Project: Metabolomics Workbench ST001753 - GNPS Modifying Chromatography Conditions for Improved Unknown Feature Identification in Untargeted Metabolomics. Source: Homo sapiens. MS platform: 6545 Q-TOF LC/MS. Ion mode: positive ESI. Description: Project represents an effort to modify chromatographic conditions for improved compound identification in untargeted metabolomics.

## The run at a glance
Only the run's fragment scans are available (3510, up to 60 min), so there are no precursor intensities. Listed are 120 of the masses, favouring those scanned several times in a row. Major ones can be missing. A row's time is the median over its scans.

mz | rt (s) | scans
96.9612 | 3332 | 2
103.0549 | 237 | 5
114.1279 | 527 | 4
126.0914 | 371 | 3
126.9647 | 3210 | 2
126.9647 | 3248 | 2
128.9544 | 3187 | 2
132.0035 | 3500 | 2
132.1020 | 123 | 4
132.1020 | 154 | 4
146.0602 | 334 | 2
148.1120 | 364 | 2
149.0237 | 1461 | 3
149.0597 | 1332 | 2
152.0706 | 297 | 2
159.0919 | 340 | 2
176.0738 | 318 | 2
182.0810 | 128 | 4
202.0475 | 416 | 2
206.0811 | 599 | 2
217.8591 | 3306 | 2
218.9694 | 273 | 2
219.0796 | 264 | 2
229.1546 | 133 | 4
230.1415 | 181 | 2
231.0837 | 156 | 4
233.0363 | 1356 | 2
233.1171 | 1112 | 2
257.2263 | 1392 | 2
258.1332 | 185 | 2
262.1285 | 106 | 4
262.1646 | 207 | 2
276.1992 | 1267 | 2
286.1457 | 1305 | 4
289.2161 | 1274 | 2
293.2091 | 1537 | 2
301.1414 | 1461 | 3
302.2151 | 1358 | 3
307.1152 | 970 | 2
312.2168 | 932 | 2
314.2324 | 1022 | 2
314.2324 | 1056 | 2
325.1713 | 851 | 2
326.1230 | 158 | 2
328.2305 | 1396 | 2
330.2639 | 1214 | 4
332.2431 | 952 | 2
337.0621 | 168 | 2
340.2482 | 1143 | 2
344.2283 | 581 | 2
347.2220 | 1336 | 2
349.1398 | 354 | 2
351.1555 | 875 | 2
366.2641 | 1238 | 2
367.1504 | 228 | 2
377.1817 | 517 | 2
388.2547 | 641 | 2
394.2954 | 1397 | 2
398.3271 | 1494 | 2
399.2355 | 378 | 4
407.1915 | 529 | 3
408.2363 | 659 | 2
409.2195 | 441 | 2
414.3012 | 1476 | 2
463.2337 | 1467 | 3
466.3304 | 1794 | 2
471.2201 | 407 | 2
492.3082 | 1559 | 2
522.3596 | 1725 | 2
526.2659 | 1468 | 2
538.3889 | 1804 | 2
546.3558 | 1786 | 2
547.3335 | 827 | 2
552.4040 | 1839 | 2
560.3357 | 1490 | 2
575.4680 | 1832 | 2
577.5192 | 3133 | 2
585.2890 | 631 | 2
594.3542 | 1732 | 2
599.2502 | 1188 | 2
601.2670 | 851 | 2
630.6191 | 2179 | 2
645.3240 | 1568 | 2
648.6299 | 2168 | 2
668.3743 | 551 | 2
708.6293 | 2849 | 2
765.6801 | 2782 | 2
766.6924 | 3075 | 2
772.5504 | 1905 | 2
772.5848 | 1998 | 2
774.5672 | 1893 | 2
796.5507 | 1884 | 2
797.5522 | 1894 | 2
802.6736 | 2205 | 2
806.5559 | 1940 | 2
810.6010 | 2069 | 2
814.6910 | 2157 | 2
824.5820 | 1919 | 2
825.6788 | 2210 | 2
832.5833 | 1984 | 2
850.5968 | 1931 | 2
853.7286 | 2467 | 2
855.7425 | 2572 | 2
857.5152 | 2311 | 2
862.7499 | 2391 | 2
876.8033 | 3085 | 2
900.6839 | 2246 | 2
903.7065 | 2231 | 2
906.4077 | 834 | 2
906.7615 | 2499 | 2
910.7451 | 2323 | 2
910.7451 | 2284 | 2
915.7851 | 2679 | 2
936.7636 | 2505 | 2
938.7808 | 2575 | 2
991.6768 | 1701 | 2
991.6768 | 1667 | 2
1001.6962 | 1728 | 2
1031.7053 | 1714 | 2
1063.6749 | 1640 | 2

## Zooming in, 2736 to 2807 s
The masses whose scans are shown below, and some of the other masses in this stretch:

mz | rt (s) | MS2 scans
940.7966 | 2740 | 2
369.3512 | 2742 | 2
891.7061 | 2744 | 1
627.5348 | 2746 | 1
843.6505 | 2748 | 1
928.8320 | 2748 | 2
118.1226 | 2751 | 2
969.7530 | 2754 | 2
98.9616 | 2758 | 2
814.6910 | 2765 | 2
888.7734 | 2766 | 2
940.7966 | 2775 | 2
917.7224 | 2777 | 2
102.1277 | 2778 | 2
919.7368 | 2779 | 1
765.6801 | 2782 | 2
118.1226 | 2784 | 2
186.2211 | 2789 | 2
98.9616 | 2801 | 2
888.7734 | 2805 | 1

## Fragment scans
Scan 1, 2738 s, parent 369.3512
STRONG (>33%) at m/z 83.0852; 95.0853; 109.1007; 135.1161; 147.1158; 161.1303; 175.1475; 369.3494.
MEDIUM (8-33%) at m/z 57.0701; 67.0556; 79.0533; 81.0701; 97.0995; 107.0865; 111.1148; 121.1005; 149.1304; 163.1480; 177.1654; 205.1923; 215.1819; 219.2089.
Tentatively 5-beta-cholestan-3-beta,6-beta-diol, CC(C)CCCC(C)C1CCC2C3CC(O)C4CC(O)CCC4(C)C3CCC12C or a related isomer (C27H48O2, [M+H-2H2O]+). Class: Steroids and steroid derivatives.
Peak assignments: m/z 57.0701 C4H9+; m/z 79.0533 C6H7+; m/z 81.0701 C6H9+; m/z 83.0852 C6H11+; m/z 95.0853 C7H11+; m/z 109.1007 C8H13+; m/z 121.1005 C9H13+; m/z 135.1161 C10H15+; m/z 147.1158 C11H15+; m/z 163.1480 C12H19+; m/z 175.1475 C13H19+; m/z 219.2089 C16H27+; m/z 369.3494 C27H45+ (precursor)

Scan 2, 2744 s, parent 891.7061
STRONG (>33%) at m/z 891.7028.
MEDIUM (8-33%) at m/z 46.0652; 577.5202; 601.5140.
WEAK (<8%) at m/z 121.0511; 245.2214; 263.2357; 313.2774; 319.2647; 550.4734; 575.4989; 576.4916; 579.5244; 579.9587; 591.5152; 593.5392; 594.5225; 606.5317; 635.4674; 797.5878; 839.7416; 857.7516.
Low-mass fragments fit 46.0652 C2H8N+. No confident formula. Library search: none.

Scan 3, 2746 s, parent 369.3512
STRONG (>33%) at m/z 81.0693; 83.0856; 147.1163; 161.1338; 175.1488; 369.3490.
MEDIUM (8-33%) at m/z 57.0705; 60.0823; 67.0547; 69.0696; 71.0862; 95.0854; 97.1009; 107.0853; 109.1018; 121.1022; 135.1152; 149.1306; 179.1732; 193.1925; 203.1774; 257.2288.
Ion formula C27H45+; adduct and structure open. Class: Steroids and steroid derivatives.
Peak assignments: m/z 57.0705 C4H9+; m/z 67.0547 C5H7+; m/z 69.0696 C5H9+; m/z 71.0862 C5H11+; m/z 81.0693 C6H9+; m/z 83.0856 C6H11+; m/z 95.0854 C7H11+; m/z 97.1009 C7H13+; m/z 107.0853 C8H11+; m/z 109.1018 C8H13+; m/z 147.1163 C11H15+; m/z 175.1488 C13H19+; m/z 369.3490 C27H45+ (precursor)
Chance of each structure: Cholesterol, CC(C)CCCC(C)C1CCC2C3CC=C4CC(O)CCC4(C)C3CCC12C as [M+H-H2O]+: 17%; 5-beta-cholestan-3-beta,6-beta-diol, CC(C)CCCC(C)C1CCC2C3CC(O)C4CC(O)CCC4(C)C3CCC12C as [M+H-2H2O]+: 6%; 5beta-cholestane-3alpha,7alpha-diol, CC(C)CCCC(C)C1CCC2C3C(O)CC4CC(O)CCC4(C)C3CCC12C as [M+H-2H2O]+: 6%; CC(C)CCCC(C)C1CCC2C3CC(O)C4=CCCCC4(C)C3CCC12C as [M+H-H2O]+: 5%; something else: 66%

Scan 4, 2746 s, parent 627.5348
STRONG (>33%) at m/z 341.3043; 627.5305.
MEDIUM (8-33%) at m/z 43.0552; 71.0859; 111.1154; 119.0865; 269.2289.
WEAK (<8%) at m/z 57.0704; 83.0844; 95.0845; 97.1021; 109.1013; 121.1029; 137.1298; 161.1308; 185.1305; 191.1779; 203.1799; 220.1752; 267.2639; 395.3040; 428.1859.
Ion formula probably C41H71O4+.
Peak assignments: m/z 57.0704 C4H9+; m/z 71.0859 C5H11+; m/z 83.0844 C6H11+; m/z 95.0845 C7H11+; m/z 109.1013 C8H13+; m/z 191.1779 C14H23+; m/z 203.1799 C15H23+; m/z 341.3043 C21H41O3+; m/z 627.5305 C41H71O4+ (precursor)

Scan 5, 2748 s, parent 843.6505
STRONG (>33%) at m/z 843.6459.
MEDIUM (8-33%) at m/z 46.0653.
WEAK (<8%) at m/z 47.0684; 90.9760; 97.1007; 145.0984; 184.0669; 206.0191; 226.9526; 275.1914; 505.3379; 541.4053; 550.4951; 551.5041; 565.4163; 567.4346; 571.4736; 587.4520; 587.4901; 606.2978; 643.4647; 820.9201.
Low-mass fragments fit 97.1007 C7H13+, 46.0653 C2H8N+. No confident formula. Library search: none.

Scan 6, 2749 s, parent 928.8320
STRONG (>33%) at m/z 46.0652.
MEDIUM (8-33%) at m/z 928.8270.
Ion formula probably C59H110NO6+. Class: Glycerolipids.

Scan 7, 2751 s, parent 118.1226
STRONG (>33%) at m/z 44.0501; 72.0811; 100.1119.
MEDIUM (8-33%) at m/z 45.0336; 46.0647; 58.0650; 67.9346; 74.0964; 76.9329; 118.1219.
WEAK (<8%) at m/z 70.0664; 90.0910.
Neutral formula C6H15NO ([M+H]+); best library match N,N-Diethylethanolamine, SMILES CCN(CC)CCO. Compound class: Organonitrogen compounds.
Peak assignments: m/z 44.0501 C2H6N+ (loss of C4H10O); m/z 45.0336 C2H5O+ (loss of C4H11N); m/z 46.0647 C2H8N+ (loss of C4H8O); m/z 58.0650 C3H8N+ (loss of C3H8O); m/z 72.0811 C4H10N+ (loss of C2H6O); m/z 74.0964 C4H12N+ (loss of C2H4O); m/z 100.1119 C6H14N+ (loss of H2O); m/z 118.1219 C6H16NO+ (precursor)

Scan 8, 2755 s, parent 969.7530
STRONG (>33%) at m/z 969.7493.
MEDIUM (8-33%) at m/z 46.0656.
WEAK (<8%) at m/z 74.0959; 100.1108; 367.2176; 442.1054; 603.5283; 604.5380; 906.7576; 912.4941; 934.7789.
Low-mass fragments fit 74.0959 C4H12N+, 46.0656 C2H8N+. No confident formula. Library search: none.

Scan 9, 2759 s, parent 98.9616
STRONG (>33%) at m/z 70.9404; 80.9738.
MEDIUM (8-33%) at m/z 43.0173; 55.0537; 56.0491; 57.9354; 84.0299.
Likely inorganic or metal-containing ion.

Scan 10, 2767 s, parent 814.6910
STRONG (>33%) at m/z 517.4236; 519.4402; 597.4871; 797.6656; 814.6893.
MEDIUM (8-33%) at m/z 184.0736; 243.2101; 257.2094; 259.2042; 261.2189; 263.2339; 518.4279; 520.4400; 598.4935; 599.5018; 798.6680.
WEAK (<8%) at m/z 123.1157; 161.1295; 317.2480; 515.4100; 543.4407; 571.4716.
Lipid: TG 48:5 (C51H88O6, [M+NH4]+). Sum composition; the individual chains are not resolved.
Peak assignments: m/z 123.1157 C9H15+; m/z 243.2101 C18H27+; m/z 257.2094 C15H29O3+; m/z 259.2042 C18H27O+; m/z 317.2480 C21H33O2+; m/z 515.4100 C33H55O4+; m/z 517.4236 C33H57O4+; m/z 519.4402 C33H59O4+; m/z 543.4407 C35H59O4+; m/z 571.4716 C37H63O4+; m/z 597.4871 C39H65O4+; m/z 598.4935 C39H66O4+•; m/z 599.5018 C39H67O4+; m/z 797.6656 C51H89O6+ (loss of NH3); m/z 814.6893 C51H92NO6+ (precursor)

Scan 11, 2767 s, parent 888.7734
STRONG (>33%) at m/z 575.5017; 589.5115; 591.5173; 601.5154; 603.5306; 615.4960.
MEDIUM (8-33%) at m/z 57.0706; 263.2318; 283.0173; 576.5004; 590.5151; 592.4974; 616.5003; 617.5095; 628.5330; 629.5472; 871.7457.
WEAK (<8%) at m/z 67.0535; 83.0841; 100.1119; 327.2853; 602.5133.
Precursor loses NH3 to 871.7457. Low-mass fragments fit 100.1119 C6H14N+, 67.0535 C5H7+, 57.0706 C4H9+. No confident formula. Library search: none.

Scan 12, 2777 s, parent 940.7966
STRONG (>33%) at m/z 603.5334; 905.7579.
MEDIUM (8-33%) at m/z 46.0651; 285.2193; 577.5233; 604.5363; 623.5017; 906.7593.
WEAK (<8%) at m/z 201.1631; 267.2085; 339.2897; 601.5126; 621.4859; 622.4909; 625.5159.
Precursor loses H2O + NH3 to 905.7579. Low-mass fragments fit 46.0651 C2H8N+. No confident formula. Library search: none.

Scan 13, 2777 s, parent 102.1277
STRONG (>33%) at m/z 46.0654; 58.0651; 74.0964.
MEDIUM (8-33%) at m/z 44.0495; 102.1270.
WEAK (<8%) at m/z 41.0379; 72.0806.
Likely Triethylamine, CCN(CC)CC (C6H15N, [M+H]+). Class: Organonitrogen compounds.
Peak assignments: m/z 41.0379 C3H5+; m/z 44.0495 C2H6N+ (loss of C4H10); m/z 46.0654 C2H8N+ (loss of C4H8); m/z 58.0651 C3H8N+ (loss of C3H8); m/z 72.0806 C4H10N+ (loss of C2H6); m/z 74.0964 C4H12N+ (loss of C2H4); m/z 102.1270 C6H16N+ (precursor)
Chance of each structure for C6H15N [M+H]+: Triethylamine, CCN(CC)CC: 80%; something else: 20%

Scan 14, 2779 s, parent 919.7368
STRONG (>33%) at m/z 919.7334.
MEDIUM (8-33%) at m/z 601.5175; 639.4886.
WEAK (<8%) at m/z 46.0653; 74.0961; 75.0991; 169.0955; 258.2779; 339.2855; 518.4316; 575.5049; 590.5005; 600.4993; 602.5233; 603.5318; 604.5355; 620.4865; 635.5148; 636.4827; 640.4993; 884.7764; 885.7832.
Low-mass fragments fit 74.0961 C4H12N+, 46.0653 C2H8N+. No confident formula. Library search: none.

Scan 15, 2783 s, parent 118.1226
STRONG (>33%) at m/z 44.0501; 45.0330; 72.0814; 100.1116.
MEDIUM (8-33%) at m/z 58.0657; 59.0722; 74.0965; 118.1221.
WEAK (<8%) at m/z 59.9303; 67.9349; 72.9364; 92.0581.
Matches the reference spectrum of N,N-Diethylethanolamine. Formula C6H15NO, ion [M+H]+, structure CCN(CC)CCO. Belongs to Organic nitrogen compounds > Organonitrogen compounds.
Peak assignments: m/z 44.0501 C2H6N+ (loss of C4H10O); m/z 45.0330 C2H5O+ (loss of C4H11N); m/z 58.0657 C3H8N+ (loss of C3H8O); m/z 72.0814 C4H10N+ (loss of C2H6O); m/z 74.0965 C4H12N+ (loss of C2H4O); m/z 100.1116 C6H14N+ (loss of H2O); m/z 118.1221 C6H16NO+ (precursor)

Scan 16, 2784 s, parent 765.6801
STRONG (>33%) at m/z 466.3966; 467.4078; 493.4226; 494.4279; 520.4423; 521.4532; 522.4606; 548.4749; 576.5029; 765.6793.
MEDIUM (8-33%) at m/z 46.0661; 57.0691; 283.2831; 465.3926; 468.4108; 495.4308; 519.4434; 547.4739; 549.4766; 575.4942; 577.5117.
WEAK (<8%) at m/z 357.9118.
Low-mass fragments fit 57.0691 C4H9+. No confident formula. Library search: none.

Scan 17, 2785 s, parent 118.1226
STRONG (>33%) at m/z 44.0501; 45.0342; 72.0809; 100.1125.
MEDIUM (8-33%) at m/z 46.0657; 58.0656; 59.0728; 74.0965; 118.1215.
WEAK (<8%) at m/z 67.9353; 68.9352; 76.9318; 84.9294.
C6H15NO, seen as [M+H]+. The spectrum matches N,N-Diethylethanolamine, CCN(CC)CCO (MSI level 2). Class: Organic nitrogen compounds > Organonitrogen compounds.
Peak assignments: m/z 44.0501 C2H6N+ (loss of C4H10O); m/z 45.0342 C2H5O+ (loss of C4H11N); m/z 46.0657 C2H8N+ (loss of C4H8O); m/z 58.0656 C3H8N+ (loss of C3H8O); m/z 72.0809 C4H10N+ (loss of C2H6O); m/z 74.0965 C4H12N+ (loss of C2H4O); m/z 100.1125 C6H14N+ (loss of H2O); m/z 118.1215 C6H16NO+ (precursor)

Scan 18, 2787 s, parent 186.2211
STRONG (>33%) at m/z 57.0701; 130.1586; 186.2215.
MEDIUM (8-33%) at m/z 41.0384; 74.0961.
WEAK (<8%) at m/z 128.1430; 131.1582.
Ion formula C12H28N+; adduct and structure open. Class: Organonitrogen compounds.
Peak assignments: m/z 41.0384 C3H5+; m/z 57.0701 C4H9+; m/z 74.0961 C4H12N+; m/z 128.1430 C8H18N+ (loss of C4H10); m/z 130.1586 C8H20N+ (loss of C4H8); m/z 186.2215 C12H28N+ (precursor)

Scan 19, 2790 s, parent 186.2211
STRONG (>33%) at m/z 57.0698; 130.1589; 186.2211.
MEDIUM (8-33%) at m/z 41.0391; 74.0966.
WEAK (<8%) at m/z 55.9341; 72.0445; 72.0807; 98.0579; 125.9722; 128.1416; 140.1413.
Ion formula C12H28N+; adduct and structure open. Class: Organonitrogen compounds.
Peak assignments: m/z 41.0391 C3H5+; m/z 57.0698 C4H9+; m/z 72.0807 C4H10N+; m/z 74.0966 C4H12N+; m/z 130.1589 C8H20N+ (loss of C4H8); m/z 186.2211 C12H28N+ (precursor)

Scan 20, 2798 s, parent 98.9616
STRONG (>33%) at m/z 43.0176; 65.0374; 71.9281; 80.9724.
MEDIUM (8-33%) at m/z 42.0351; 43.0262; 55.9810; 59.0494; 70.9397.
Likely inorganic or metal-containing ion. This scan alone may not settle the call.

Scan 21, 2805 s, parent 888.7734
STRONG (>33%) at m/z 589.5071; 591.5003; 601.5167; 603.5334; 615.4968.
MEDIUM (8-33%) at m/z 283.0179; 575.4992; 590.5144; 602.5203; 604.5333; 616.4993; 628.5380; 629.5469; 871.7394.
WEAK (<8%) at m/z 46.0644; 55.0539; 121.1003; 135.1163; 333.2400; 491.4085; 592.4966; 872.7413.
Low-mass fragments fit 121.1003 C9H13+, 55.0539 C4H7+. No confident formula. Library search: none.

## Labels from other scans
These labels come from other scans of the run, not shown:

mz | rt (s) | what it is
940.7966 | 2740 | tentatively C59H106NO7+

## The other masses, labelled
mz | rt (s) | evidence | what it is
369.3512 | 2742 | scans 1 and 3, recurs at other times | tentatively 5-beta-cholestan-3-beta,6-beta-diol or an isomer, C27H48O2 [M+H-2H2O]+ (perhaps background, or a peak's tail)
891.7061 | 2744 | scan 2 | no label
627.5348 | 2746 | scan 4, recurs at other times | tentatively C41H71O4+ (perhaps background, or a peak's tail)
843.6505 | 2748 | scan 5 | no label
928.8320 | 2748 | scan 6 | tentatively C59H110NO6+
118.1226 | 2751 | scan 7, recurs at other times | putatively N,N-Diethylethanolamine, C6H15NO [M+H]+, usually a lab contaminant (perhaps background, or a peak's tail)
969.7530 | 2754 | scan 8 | no label
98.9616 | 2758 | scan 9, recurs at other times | probably an inorganic or metal-containing ion (perhaps background, or a peak's tail)
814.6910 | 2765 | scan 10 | TG 48:5, C51H88O6 [M+NH4]+
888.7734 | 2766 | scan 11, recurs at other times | no label (perhaps background, or a peak's tail)
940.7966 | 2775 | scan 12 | no label
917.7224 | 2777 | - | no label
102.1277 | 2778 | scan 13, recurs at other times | likely Triethylamine, C6H15N [M+H]+, usually a lab contaminant (perhaps background, or a peak's tail)
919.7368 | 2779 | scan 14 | no label
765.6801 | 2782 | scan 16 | no label
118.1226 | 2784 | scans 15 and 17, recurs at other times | putatively N,N-Diethylethanolamine, C6H15NO [M+H]+, usually a lab contaminant (perhaps background, or a peak's tail)
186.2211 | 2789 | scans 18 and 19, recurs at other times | C12H28N+ (perhaps background, or a peak's tail)
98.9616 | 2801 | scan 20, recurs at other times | probably an inorganic or metal-containing ion (perhaps background, or a peak's tail)
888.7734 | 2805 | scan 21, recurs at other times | no label (perhaps background, or a peak's tail)